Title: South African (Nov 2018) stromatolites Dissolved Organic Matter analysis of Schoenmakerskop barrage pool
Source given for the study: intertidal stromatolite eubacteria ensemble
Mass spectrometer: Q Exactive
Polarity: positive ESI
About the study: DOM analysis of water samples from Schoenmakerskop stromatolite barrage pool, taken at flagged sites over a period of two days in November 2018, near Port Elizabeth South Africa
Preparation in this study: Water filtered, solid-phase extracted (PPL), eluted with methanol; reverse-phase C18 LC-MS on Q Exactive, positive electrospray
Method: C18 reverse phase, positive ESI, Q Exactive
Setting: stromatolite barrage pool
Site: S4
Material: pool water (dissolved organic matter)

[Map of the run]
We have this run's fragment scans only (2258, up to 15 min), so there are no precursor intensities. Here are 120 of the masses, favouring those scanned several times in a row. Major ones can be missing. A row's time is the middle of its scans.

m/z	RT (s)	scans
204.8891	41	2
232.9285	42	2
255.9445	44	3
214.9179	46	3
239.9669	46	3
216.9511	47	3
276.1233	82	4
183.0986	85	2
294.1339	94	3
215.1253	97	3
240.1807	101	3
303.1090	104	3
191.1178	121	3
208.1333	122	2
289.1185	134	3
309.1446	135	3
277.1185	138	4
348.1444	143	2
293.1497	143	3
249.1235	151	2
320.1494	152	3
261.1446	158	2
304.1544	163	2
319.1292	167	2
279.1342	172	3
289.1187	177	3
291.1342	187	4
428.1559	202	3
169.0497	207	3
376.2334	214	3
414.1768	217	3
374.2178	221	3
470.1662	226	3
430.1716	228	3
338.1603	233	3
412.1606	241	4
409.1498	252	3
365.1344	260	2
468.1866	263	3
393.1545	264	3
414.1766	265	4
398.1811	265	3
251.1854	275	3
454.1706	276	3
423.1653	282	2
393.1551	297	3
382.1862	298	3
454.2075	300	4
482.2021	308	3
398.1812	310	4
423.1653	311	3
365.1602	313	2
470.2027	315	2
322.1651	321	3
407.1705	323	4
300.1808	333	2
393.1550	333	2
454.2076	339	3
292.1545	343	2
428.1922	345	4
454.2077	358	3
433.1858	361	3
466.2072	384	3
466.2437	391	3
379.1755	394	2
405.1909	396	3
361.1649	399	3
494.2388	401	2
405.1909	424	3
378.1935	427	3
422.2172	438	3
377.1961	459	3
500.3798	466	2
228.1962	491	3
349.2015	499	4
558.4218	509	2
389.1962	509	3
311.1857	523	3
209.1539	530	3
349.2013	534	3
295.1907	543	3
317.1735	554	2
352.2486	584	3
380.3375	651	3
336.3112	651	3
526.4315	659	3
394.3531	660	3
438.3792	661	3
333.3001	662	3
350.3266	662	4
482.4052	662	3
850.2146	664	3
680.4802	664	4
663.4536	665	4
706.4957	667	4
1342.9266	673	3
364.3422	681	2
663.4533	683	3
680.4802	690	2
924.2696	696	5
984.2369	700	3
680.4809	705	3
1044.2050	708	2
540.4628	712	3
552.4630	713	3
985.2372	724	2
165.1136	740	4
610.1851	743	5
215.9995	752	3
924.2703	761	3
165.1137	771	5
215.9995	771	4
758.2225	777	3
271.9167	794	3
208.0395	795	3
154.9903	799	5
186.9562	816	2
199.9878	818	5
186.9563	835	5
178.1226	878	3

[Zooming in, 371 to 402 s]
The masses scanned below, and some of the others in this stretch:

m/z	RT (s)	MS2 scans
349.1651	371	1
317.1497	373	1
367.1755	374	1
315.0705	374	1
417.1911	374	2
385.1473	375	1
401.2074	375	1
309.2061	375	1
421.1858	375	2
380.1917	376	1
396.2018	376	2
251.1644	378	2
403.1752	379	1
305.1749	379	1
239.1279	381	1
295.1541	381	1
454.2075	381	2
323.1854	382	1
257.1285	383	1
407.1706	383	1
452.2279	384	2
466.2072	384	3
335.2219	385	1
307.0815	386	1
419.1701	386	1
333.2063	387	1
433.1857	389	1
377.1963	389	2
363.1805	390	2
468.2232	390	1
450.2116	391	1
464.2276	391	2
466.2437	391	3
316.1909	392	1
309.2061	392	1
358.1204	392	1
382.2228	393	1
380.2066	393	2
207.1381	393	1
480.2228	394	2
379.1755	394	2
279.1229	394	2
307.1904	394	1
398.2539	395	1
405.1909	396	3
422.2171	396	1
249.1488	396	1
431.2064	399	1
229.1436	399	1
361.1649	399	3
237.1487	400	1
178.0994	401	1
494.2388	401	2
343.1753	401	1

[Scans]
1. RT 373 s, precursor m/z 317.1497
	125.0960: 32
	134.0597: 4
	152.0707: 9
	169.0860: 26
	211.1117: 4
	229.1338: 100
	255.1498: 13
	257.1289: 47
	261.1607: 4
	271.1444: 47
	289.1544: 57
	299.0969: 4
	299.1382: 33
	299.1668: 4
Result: Composition C17H21N2O4+; not identified further.
Annotated peaks: 299.1382: C17H19N2O3+ | 289.1544: C16H21N2O3+ | 271.1444: C16H19N2O2+ | 257.1289: C15H17N2O2+ | 255.1498: C16H19N2O+ | 229.1338: C14H17N2O+ | 211.1117: C15H15O+ | 169.0860: C9H13O3+ | 152.0707: C8H10NO2+ | 134.0597: C8H8NO+ | 125.0960: C8H13O+

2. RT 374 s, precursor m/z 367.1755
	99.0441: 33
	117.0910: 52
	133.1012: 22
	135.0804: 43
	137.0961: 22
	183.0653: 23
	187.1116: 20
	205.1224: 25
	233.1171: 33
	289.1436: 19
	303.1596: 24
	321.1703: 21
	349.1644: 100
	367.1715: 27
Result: Composition C19H27O7+; not identified further.
Annotated peaks: 367.1715: C19H27O7+ precursor | 349.1644: C19H25O6+ | 321.1703: C18H25O5+ | 303.1596: C18H23O4+ | 289.1436: C17H21O4+ | 233.1171: C14H17O3+ | 205.1224: C13H17O2+ | 187.1116: C13H15O+ | 183.0653: C9H11O4+ | 137.0961: C9H13O+ | 135.0804: C9H11O+ | 133.1012: C10H13+ | 117.0910: C6H13O2+ | 99.0441: C5H7O2+

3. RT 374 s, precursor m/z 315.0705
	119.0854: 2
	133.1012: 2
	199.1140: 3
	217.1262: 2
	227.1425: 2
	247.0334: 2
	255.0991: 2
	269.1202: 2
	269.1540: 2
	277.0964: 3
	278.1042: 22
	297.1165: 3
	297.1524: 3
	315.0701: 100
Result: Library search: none. No formula scored well.

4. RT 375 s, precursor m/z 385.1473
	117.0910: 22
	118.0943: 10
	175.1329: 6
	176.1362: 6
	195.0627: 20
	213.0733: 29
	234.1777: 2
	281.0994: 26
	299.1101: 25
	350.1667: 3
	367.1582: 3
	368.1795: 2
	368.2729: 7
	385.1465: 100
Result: Tentatively CC(O)CC(=O)OC(C)CC(=O)OC(C)CC(=O)OC(C)CC(=O)O or a related isomer (C16H26O9, [M+Na]+). Likely class: Carboxylic acids and derivatives.
Annotated peaks: 385.1465: C16H26NaO9+ precursor | 299.1101: C12H20NaO7+ | 281.0994: C12H18NaO6+ | 213.0733: C8H14NaO5+ | 195.0627: C8H12NaO4+ | 175.1329: C9H19O3+ | 117.0910: C6H13O2+
Candidates for C16H26O9 [M+Na]+, with the chance of each: CC(O)CC(=O)OC(C)CC(=O)OC(C)CC(=O)OC(C)CC(=O)O (0.40) | none of these (0.60)

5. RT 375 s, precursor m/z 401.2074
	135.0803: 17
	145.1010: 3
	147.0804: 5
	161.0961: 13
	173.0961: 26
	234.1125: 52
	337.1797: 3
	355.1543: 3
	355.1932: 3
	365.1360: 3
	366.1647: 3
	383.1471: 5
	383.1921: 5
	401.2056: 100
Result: Best ion formula, uncertain: C22H29N2O5+.
Annotated peaks: 401.2056: C22H29N2O5+ precursor | 355.1543: C21H23O5+ | 234.1125: C13H16NO3+ | 173.0961: C12H13O+ | 161.0961: C11H13O+ | 147.0804: C10H11O+ | 145.1010: C11H13+ | 135.0803: C9H11O+

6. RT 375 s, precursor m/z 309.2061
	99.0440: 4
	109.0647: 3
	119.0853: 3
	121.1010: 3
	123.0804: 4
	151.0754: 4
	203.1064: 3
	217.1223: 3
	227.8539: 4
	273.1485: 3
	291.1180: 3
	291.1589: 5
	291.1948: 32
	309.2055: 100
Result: Composition C18H29O4+; not identified further.
Annotated peaks: 309.2055: C18H29O4+ precursor | 291.1948: C18H27O3+ | 151.0754: C9H11O2+ | 119.0853: C9H11+ | 109.0647: C7H9O+ | 99.0440: C5H7O2+

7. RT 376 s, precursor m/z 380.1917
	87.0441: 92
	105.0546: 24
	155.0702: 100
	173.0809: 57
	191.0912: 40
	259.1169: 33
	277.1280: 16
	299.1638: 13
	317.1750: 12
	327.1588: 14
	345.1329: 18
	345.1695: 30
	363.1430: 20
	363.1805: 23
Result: Appears at about the same time as scan 4, and together they fit one molecule, C16H26O9, as [M+Na]+ there and [M+NH4]+ here. [M+NH4]+ of C16H26O9; best candidate, uncertain: CC(O)CC(=O)OC(C)CC(=O)OC(C)CC(=O)OC(C)CC(=O)O. Likely class: Carboxylic acids and derivatives.
Annotated peaks: 277.1280: C12H21O7+ | 259.1169: C12H19O6+ | 191.0912: C8H15O5+ | 173.0809: C8H13O4+ | 155.0702: C8H11O3+ | 105.0546: C4H9O3+ | 87.0441: C4H7O2+
Candidates for C16H26O9 [M+NH4]+, with the chance of each: CC(O)CC(=O)OC(C)CC(=O)OC(C)CC(=O)OC(C)CC(=O)O (0.68) | none of these (0.32)

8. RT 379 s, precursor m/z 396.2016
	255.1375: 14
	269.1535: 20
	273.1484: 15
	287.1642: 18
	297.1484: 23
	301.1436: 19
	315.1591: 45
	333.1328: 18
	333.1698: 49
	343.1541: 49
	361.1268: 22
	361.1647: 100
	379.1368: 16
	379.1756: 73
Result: Likely formula C20H26O7 ([M+NH4]+, ion C20H30NO7+).
Annotated peaks: 379.1756: C20H27O7+ | 361.1647: C20H25O6+ | 343.1541: C20H23O5+ | 333.1698: C19H25O5+ | 333.1328: C18H21O6+ | 315.1591: C19H23O4+ | 301.1436: C18H21O4+ | 297.1484: C19H21O3+ | 287.1642: C18H23O3+ | 273.1484: C17H21O3+ | 269.1535: C18H21O2+ | 255.1375: C17H19O2+

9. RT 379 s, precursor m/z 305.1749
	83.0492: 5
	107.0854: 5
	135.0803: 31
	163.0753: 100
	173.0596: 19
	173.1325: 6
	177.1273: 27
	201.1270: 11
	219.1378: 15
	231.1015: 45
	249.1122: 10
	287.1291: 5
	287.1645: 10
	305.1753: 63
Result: Composition C18H25O4+; not identified further.
Annotated peaks: 305.1753: C18H25O4+ precursor | 287.1645: C18H23O3+ | 249.1122: C14H17O4+ | 231.1015: C14H15O3+ | 219.1378: C14H19O2+ | 201.1270: C14H17O+ | 177.1273: C12H17O+ | 173.1325: C13H17+ | 173.0596: C11H9O2+ | 163.0753: C10H11O2+ | 135.0803: C9H11O+ | 107.0854: C8H11+ | 83.0492: C5H7O+

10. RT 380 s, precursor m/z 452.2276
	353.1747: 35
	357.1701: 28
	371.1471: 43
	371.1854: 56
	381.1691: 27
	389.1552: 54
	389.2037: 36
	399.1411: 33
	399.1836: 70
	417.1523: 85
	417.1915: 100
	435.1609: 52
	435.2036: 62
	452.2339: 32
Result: Composition C23H34NO8+; not identified further.
Annotated peaks: 417.1915: C23H29O7+ | 389.2037: C18H31NO8+• | 381.1691: C23H25O5+ | 371.1854: C22H27O5+ | 357.1701: C21H25O5+ | 353.1747: C22H25O4+

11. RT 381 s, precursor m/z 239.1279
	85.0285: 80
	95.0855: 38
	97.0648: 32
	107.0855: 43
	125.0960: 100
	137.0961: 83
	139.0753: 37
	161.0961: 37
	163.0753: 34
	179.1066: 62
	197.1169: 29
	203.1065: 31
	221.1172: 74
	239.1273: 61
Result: Likely formula C13H18O4 ([M+H]+, ion C13H19O4+).
Annotated peaks: 239.1273: C13H19O4+ precursor | 221.1172: C13H17O3+ | 203.1065: C13H15O2+ | 197.1169: C11H17O3+ | 179.1066: C11H15O2+ | 163.0753: C10H11O2+ | 161.0961: C11H13O+ | 139.0753: C8H11O2+ | 137.0961: C9H13O+ | 125.0960: C8H13O+ | 107.0855: C8H11+ | 97.0648: C6H9O+ | 95.0855: C7H11+ | 85.0285: C4H5O2+

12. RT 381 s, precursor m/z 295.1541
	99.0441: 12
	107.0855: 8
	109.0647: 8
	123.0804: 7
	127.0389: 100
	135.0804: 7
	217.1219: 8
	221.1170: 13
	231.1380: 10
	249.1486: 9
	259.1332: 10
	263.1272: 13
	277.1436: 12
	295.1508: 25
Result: Likely formula C16H22O5 ([M+H]+, ion C16H23O5+).
Annotated peaks: 295.1508: C16H23O5+ precursor | 277.1436: C16H21O4+ | 263.1272: C15H19O4+ | 259.1332: C16H19O3+ | 249.1486: C15H21O3+ | 231.1380: C15H19O2+ | 221.1170: C13H17O3+ | 217.1219: C14H17O2+ | 135.0804: C9H11O+ | 127.0389: C6H7O3+ | 109.0647: C7H9O+ | 107.0855: C8H11+ | 99.0441: C5H7O2+

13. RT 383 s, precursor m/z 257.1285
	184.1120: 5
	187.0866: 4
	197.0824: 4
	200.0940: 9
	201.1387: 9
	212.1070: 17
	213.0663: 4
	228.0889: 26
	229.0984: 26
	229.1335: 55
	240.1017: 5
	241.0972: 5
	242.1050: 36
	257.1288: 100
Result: Composition C15H17N2O2+; not identified further.
Annotated peaks: 257.1288: C15H17N2O2+ precursor | 242.1050: C14H14N2O2+• | 241.0972: C14H13N2O2+ | 240.1017: C15H14NO2+ | 229.1335: C14H17N2O+ | 228.0889: C13H12N2O2+• | 213.0663: C12H9N2O2+ | 212.1070: C14H14NO+ | 201.1387: C13H17N2+ | 200.0940: C12H12N2O+• | 187.0866: C11H11N2O+ | 184.1120: C13H14N+

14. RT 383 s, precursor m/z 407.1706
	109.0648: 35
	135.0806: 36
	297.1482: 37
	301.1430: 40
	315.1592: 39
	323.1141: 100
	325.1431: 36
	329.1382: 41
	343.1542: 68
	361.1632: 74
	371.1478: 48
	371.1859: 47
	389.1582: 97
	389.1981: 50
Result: Likely formula C21H26O8 ([M+H]+, ion C21H27O8+).
Annotated peaks: 389.1582: C21H25O7+ | 371.1478: C21H23O6+ | 361.1632: C20H25O6+ | 343.1542: C20H23O5+ | 329.1382: C19H21O5+ | 325.1431: C20H21O4+ | 315.1592: C19H23O4+ | 301.1430: C18H21O4+ | 297.1482: C19H21O3+ | 135.0806: C9H11O+ | 109.0648: C7H9O+

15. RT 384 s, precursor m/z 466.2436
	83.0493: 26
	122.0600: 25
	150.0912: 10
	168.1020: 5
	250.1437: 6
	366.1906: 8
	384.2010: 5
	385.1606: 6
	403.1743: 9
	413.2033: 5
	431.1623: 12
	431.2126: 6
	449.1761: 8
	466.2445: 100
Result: Best ion formula, uncertain: C24H36NO8+.
Annotated peaks: 466.2445: C24H36NO8+ precursor | 413.2033: C20H31NO8+• | 403.1743: C22H27O7+ | 384.2010: C19H30NO7+ | 366.1906: C19H28NO6+ | 250.1437: C14H20NO3+ | 168.1020: C9H14NO2+ | 150.0912: C9H12NO+ | 122.0600: C7H8NO+ | 83.0493: C5H7O+

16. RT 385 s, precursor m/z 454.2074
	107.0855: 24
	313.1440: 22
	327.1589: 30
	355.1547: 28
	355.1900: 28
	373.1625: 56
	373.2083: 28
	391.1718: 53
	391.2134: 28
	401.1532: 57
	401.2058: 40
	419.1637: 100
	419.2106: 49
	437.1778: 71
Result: Composition C22H32NO9+; not identified further.
Annotated peaks: 401.2058: C19H31NO8+• | 355.1547: C21H23O5+ | 327.1589: C20H23O4+ | 313.1440: C19H21O4+ | 107.0855: C8H11+

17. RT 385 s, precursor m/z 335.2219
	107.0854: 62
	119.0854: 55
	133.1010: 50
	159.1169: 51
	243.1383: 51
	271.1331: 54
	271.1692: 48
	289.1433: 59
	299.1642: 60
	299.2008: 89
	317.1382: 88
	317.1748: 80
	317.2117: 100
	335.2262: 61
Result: Composition C20H31O4+; not identified further.
Annotated peaks: 317.2117: C20H29O3+ | 299.2008: C20H27O2+ | 271.1692: C18H23O2+ | 159.1169: C12H15+ | 133.1010: C10H13+ | 119.0854: C9H11+ | 107.0854: C8H11+

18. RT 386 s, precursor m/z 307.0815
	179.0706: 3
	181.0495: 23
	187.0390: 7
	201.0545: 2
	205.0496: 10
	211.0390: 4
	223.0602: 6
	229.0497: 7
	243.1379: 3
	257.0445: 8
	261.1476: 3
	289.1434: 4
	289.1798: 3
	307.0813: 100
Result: Likely formula C15H14O7 ([M+H]+, ion C15H15O7+).
Annotated peaks: 307.0813: C15H15O7+ precursor | 257.0445: C14H9O5+ | 229.0497: C13H9O4+ | 223.0602: C11H11O5+ | 211.0390: C13H7O3+ | 205.0496: C11H9O4+ | 201.0545: C12H9O3+ | 187.0390: C11H7O3+ | 181.0495: C9H9O4+ | 179.0706: C10H11O3+

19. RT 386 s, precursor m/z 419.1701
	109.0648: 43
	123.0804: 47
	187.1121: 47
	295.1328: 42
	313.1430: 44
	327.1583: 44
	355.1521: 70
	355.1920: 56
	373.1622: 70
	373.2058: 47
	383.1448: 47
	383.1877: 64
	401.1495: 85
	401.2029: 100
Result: Composition C22H27O8+; not identified further.
Annotated peaks: 327.1583: C20H23O4+ | 313.1430: C19H21O4+ | 295.1328: C19H19O3+ | 187.1121: C13H15O+ | 109.0648: C7H9O+

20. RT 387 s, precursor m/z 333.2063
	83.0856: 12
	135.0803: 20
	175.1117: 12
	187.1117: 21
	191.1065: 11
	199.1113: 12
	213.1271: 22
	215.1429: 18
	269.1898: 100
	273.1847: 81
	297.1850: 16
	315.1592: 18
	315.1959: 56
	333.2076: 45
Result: Composition C20H29O4+; not identified further.
Annotated peaks: 333.2076: C20H29O4+ precursor | 315.1959: C20H27O3+ | 297.1850: C20H25O2+ | 273.1847: C18H25O2+ | 269.1898: C19H25O+ | 215.1429: C15H19O+ | 213.1271: C15H17O+ | 199.1113: C14H15O+ | 191.1065: C12H15O2+ | 187.1117: C13H15O+ | 175.1117: C12H15O+ | 135.0803: C9H11O+ | 83.0856: C6H11+

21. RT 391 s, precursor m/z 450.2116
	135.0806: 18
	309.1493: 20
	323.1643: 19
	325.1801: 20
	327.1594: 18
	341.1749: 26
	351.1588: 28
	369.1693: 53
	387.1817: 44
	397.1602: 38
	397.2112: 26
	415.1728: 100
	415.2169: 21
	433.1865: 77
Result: Best ion formula, uncertain: C23H32NO8+.
Annotated peaks: 433.1865: C23H29O8+ | 387.1817: C22H27O6+ | 369.1693: C22H25O5+ | 351.1588: C22H23O4+ | 341.1749: C21H25O4+ | 327.1594: C20H23O4+ | 325.1801: C21H25O3+ | 323.1643: C21H23O3+ | 309.1493: C20H21O3+ | 135.0806: C9H11O+
Candidates for C23H28O8 [M+NH4]+, with the chance of each: CC1(C)OC(=O)C=CC2(C)C1CC(=O)C1(C)C2CCC2(C)C(C(=O)O)OC(=O)C3OC321 (0.23) | none of these (0.77)

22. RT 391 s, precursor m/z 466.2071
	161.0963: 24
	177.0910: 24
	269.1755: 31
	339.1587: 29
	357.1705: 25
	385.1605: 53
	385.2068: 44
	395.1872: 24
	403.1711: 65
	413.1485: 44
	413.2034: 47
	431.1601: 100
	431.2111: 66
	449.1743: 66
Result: Composition C23H32NO9+; not identified further.
Annotated peaks: 413.2034: C20H31NO8+• | 357.1705: C21H25O5+ | 339.1587: C21H23O4+ | 269.1755: C15H25O4+ | 177.0910: C11H13O2+ | 161.0963: C11H13O+

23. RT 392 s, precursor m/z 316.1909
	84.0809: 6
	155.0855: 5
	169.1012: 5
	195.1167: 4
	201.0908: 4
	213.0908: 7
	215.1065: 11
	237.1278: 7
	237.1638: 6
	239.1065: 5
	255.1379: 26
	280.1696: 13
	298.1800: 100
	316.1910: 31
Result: Likely formula C19H25NO3 ([M+H]+, ion C19H26NO3+).
Annotated peaks: 316.1910: C19H26NO3+ precursor | 298.1800: C19H24NO2+ | 280.1696: C19H22NO+ | 255.1379: C17H19O2+ | 239.1065: C16H15O2+ | 237.1638: C18H21+ | 237.1278: C17H17O+ | 215.1065: C14H15O2+ | 213.0908: C14H13O2+ | 201.0908: C13H13O2+ | 195.1167: C15H15+ | 169.1012: C13H13+ | 155.0855: C12H11+ | 84.0809: C5H10N+

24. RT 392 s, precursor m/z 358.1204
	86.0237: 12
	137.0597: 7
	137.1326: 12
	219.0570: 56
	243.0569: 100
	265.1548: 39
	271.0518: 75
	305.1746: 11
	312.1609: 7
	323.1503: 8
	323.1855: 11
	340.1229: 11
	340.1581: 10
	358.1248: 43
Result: Best ion formula, uncertain: C20H21ClNO3+.
Annotated peaks: 271.0518: C16H12ClO2+ | 243.0569: C15H12ClO+ | 219.0570: C13H12ClO+ | 137.1326: C10H17+ | 137.0597: C8H9O2+ | 86.0237: C3H4NO2+
Candidates for C20H20ClNO3 [M+H]+, with the chance of each: COc1ccc(C(=CC(=O)N2CCOCC2)c2ccc(Cl)cc2)cc1 (0.09) | O=C(C=Cc1ccc(OCc2cccc(Cl)c2)cc1)N1CCOCC1 (0.05) | none of these (0.86)

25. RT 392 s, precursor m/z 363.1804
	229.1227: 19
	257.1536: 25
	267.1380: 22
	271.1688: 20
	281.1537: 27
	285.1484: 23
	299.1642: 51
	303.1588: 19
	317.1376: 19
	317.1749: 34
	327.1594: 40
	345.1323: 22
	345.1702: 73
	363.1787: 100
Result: Composition C20H27O6+; not identified further.
Annotated peaks: 363.1787: C20H27O6+ precursor | 345.1702: C20H25O5+ | 327.1594: C20H23O4+ | 317.1749: C19H25O4+ | 317.1376: C18H21O5+ | 303.1588: C18H23O4+ | 299.1642: C19H23O3+ | 285.1484: C18H21O3+ | 281.1537: C19H21O2+ | 271.1688: C18H23O2+ | 267.1380: C18H19O2+ | 257.1536: C17H21O2+ | 229.1227: C15H17O2+

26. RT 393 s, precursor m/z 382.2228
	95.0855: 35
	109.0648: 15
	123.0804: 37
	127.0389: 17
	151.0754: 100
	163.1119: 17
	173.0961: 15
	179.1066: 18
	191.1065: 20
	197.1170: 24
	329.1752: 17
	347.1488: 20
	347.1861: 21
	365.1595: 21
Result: Composition C20H32NO6+; not identified further.
Annotated peaks: 347.1861: C20H27O5+ | 329.1752: C20H25O4+ | 197.1170: C11H17O3+ | 191.1065: C12H15O2+ | 179.1066: C11H15O2+ | 173.0961: C12H13O+ | 163.1119: C11H15O+ | 151.0754: C9H11O2+ | 127.0389: C6H7O3+ | 109.0648: C7H9O+ | 95.0855: C7H11+

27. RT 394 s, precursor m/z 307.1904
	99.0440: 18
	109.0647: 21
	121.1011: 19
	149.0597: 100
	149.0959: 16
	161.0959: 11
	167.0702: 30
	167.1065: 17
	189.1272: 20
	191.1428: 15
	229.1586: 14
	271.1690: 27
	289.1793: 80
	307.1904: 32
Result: Composition C18H27O4+; not identified further.
Annotated peaks: 307.1904: C18H27O4+ precursor | 289.1793: C18H25O3+ | 271.1690: C18H23O2+ | 229.1586: C16H21O+ | 191.1428: C13H19O+ | 189.1272: C13H17O+ | 167.1065: C10H15O2+ | 167.0702: C9H11O3+ | 161.0959: C11H13O+ | 149.0959: C10H13O+ | 149.0597: C9H9O2+ | 109.0647: C7H9O+ | 99.0440: C5H7O2+

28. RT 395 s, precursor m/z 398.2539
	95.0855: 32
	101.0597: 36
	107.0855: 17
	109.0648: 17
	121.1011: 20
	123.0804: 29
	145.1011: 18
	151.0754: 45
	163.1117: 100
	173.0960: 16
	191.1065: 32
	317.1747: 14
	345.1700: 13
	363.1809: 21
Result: Likely formula C21H32O6 ([M+NH4]+, ion C21H36NO6+).
Annotated peaks: 317.1747: C19H25O4+ | 191.1065: C12H15O2+ | 173.0960: C12H13O+ | 163.1117: C11H15O+ | 151.0754: C9H11O2+ | 145.1011: C11H13+ | 109.0648: C7H9O+ | 107.0855: C8H11+ | 101.0597: C5H9O2+ | 95.0855: C7H11+

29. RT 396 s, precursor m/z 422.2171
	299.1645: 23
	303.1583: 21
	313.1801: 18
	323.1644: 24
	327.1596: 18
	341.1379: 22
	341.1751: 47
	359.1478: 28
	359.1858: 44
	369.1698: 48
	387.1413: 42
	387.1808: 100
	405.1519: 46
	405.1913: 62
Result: Likely formula C22H28O7 ([M+NH4]+, ion C22H32NO7+).
Annotated peaks: 405.1913: C22H29O7+ | 387.1808: C22H27O6+ | 369.1698: C22H25O5+ | 359.1858: C21H27O5+ | 359.1478: C20H23O6+ | 341.1751: C21H25O4+ | 341.1379: C20H21O5+ | 327.1596: C20H23O4+ | 323.1644: C21H23O3+ | 313.1801: C20H25O3+ | 303.1583: C18H23O4+ | 299.1645: C19H23O3+

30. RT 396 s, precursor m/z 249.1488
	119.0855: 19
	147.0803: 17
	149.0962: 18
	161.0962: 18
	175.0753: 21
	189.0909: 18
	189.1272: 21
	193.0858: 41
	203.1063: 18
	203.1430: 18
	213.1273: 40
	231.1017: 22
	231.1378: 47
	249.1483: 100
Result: Likely formula C15H20O3 ([M+H]+, ion C15H21O3+).
Annotated peaks: 249.1483: C15H21O3+ precursor | 231.1378: C15H19O2+ | 213.1273: C15H17O+ | 203.1430: C14H19O+ | 203.1063: C13H15O2+ | 193.0858: C11H13O3+ | 189.1272: C13H17O+ | 189.0909: C12H13O2+ | 175.0753: C11H11O2+ | 161.0962: C11H13O+ | 149.0962: C10H13O+ | 147.0803: C10H11O+ | 119.0855: C9H11+

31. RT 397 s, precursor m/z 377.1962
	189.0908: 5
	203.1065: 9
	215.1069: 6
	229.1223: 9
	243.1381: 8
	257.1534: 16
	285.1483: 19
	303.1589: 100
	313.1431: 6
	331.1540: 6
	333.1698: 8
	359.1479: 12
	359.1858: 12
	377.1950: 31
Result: Composition C21H29O6+; not identified further.
Annotated peaks: 377.1950: C21H29O6+ precursor | 359.1858: C21H27O5+ | 333.1698: C19H25O5+ | 331.1540: C19H23O5+ | 313.1431: C19H21O4+ | 303.1589: C18H23O4+ | 285.1483: C18H21O3+ | 257.1534: C17H21O2+ | 243.1381: C16H19O2+ | 229.1223: C15H17O2+ | 215.1069: C14H15O2+ | 203.1065: C13H15O2+ | 189.0908: C12H13O2+

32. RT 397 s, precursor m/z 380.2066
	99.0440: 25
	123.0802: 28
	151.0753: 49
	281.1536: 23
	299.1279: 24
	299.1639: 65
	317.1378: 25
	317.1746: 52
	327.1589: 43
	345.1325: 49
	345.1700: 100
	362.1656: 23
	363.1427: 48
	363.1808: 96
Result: Likely formula C20H26O6 ([M+NH4]+, ion C20H30NO6+).
Annotated peaks: 363.1808: C20H27O6+ | 345.1700: C20H25O5+ | 327.1589: C20H23O4+ | 317.1746: C19H25O4+ | 317.1378: C18H21O5+ | 299.1639: C19H23O3+ | 299.1279: C18H19O4+ | 281.1536: C19H21O2+ | 151.0753: C9H11O2+ | 99.0440: C5H7O2+

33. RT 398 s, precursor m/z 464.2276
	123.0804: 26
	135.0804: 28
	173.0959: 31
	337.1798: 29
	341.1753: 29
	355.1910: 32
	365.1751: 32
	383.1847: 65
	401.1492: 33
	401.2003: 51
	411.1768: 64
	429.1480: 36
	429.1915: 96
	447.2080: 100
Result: Likely formula C24H30O8 ([M+NH4]+, ion C24H34NO8+).
Annotated peaks: 429.1915: C24H29O7+ | 383.1847: C23H27O5+ | 365.1751: C23H25O4+ | 355.1910: C22H27O4+ | 341.1753: C21H25O4+ | 337.1798: C22H25O3+ | 173.0959: C12H13O+ | 135.0804: C9H11O+

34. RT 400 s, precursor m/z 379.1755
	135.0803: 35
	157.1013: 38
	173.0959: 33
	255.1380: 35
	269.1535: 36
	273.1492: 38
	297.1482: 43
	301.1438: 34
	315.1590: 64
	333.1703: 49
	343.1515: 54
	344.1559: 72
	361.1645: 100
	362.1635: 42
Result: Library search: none. No formula scored well. Losses from the precursor: H2O to 361.1645, CH2O2 to 333.1703, CH2O2 + H2O to 315.1590. Small ions: 157.1013 C12H13+, 135.0803 C9H11O+.

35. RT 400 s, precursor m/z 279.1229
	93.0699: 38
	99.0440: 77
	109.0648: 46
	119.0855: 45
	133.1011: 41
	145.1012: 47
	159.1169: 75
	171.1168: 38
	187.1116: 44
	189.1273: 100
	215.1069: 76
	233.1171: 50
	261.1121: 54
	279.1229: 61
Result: Likely formula C15H18O5 ([M+H]+, ion C15H19O5+).
Annotated peaks: 279.1229: C15H19O5+ precursor | 261.1121: C15H17O4+ | 233.1171: C14H17O3+ | 215.1069: C14H15O2+ | 189.1273: C13H17O+ | 187.1116: C13H15O+ | 171.1168: C13H15+ | 159.1169: C12H15+ | 145.1012: C11H13+ | 133.1011: C10H13+ | 119.0855: C9H11+ | 109.0648: C7H9O+ | 99.0440: C5H7O2+ | 93.0699: C7H9+

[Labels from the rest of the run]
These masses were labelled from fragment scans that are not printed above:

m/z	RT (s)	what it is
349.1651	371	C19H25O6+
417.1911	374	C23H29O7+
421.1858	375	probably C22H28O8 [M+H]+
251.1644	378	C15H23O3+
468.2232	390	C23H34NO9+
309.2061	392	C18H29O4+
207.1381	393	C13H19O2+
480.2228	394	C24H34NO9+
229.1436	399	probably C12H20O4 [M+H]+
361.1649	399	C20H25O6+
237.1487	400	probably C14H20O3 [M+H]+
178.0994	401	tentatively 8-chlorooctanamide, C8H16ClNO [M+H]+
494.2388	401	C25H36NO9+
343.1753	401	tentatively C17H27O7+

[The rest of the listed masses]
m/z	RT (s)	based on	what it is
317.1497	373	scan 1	C17H21N2O4+
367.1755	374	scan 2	C19H27O7+
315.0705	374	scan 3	unlabelled
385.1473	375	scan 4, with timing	probably [M+Na]+ of the molecule that gives 380.1917 (C16H26O9)
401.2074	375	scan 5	tentatively C22H29N2O5+
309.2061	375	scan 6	C18H29O4+
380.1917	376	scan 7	tentatively CC(O)CC(=O)OC(C)CC(=O)OC(C)CC(=O)OC(C)CC(=O)O, C16H26O9 [M+NH4]+
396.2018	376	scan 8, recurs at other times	probably C20H26O7 [M+NH4]+ (perhaps background, or a peak's tail)
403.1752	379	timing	probably [M+H-H2O]+ of the molecule that gives 421.1858 (C22H28O8)
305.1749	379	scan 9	C18H25O4+
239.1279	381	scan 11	probably C13H18O4 [M+H]+
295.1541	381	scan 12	probably C16H22O5 [M+H]+
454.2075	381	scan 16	C22H32NO9+
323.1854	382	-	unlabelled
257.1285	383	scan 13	C15H17N2O2+
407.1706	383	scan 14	probably C21H26O8 [M+H]+
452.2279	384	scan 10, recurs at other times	C23H34NO8+ (perhaps background, or a peak's tail)
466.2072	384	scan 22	C23H32NO9+
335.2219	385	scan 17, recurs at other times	C20H31O4+ (perhaps background, or a peak's tail)
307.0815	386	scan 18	probably C15H14O7 [M+H]+
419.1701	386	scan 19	C22H27O8+
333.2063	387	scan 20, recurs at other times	C20H29O4+ (perhaps background, or a peak's tail)
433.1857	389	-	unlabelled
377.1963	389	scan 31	C21H29O6+
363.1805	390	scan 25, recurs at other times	C20H27O6+ (perhaps background, or a peak's tail)
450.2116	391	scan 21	tentatively C23H32NO8+
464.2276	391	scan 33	probably C24H30O8 [M+NH4]+
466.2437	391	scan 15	tentatively C24H36NO8+
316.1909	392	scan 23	probably C19H25NO3 [M+H]+
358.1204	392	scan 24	tentatively C20H21ClNO3+
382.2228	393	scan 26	C20H32NO6+
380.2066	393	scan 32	probably C20H26O6 [M+NH4]+
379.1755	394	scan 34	unlabelled
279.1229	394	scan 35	probably C15H18O5 [M+H]+
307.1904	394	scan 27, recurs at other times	C18H27O4+ (perhaps background, or a peak's tail)
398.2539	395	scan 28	probably C21H32O6 [M+NH4]+
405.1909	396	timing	probably [M+H]+ of the molecule that gives 422.2171 (C22H28O7)
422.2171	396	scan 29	probably C22H28O7 [M+NH4]+
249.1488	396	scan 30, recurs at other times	probably C15H20O3 [M+H]+ (perhaps background, or a peak's tail)
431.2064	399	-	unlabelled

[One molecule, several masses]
- At 375 s, 2 masses probably come from one molecule, C22H28O8: 421.1858 [M+H]+ and 403.1752 [M+H-H2O]+.
- At 376 s, 2 masses probably come from one molecule, tentatively CC(O)CC(=O)OC(C)CC(=O)OC(C)CC(=O)OC(C)CC(=O)O (C16H26O9): 380.1917 [M+NH4]+ and 385.1473 [M+Na]+.
- At 396 s, 2 masses probably come from one molecule, C22H28O7: 422.2171 [M+NH4]+ and 405.1909 [M+H]+.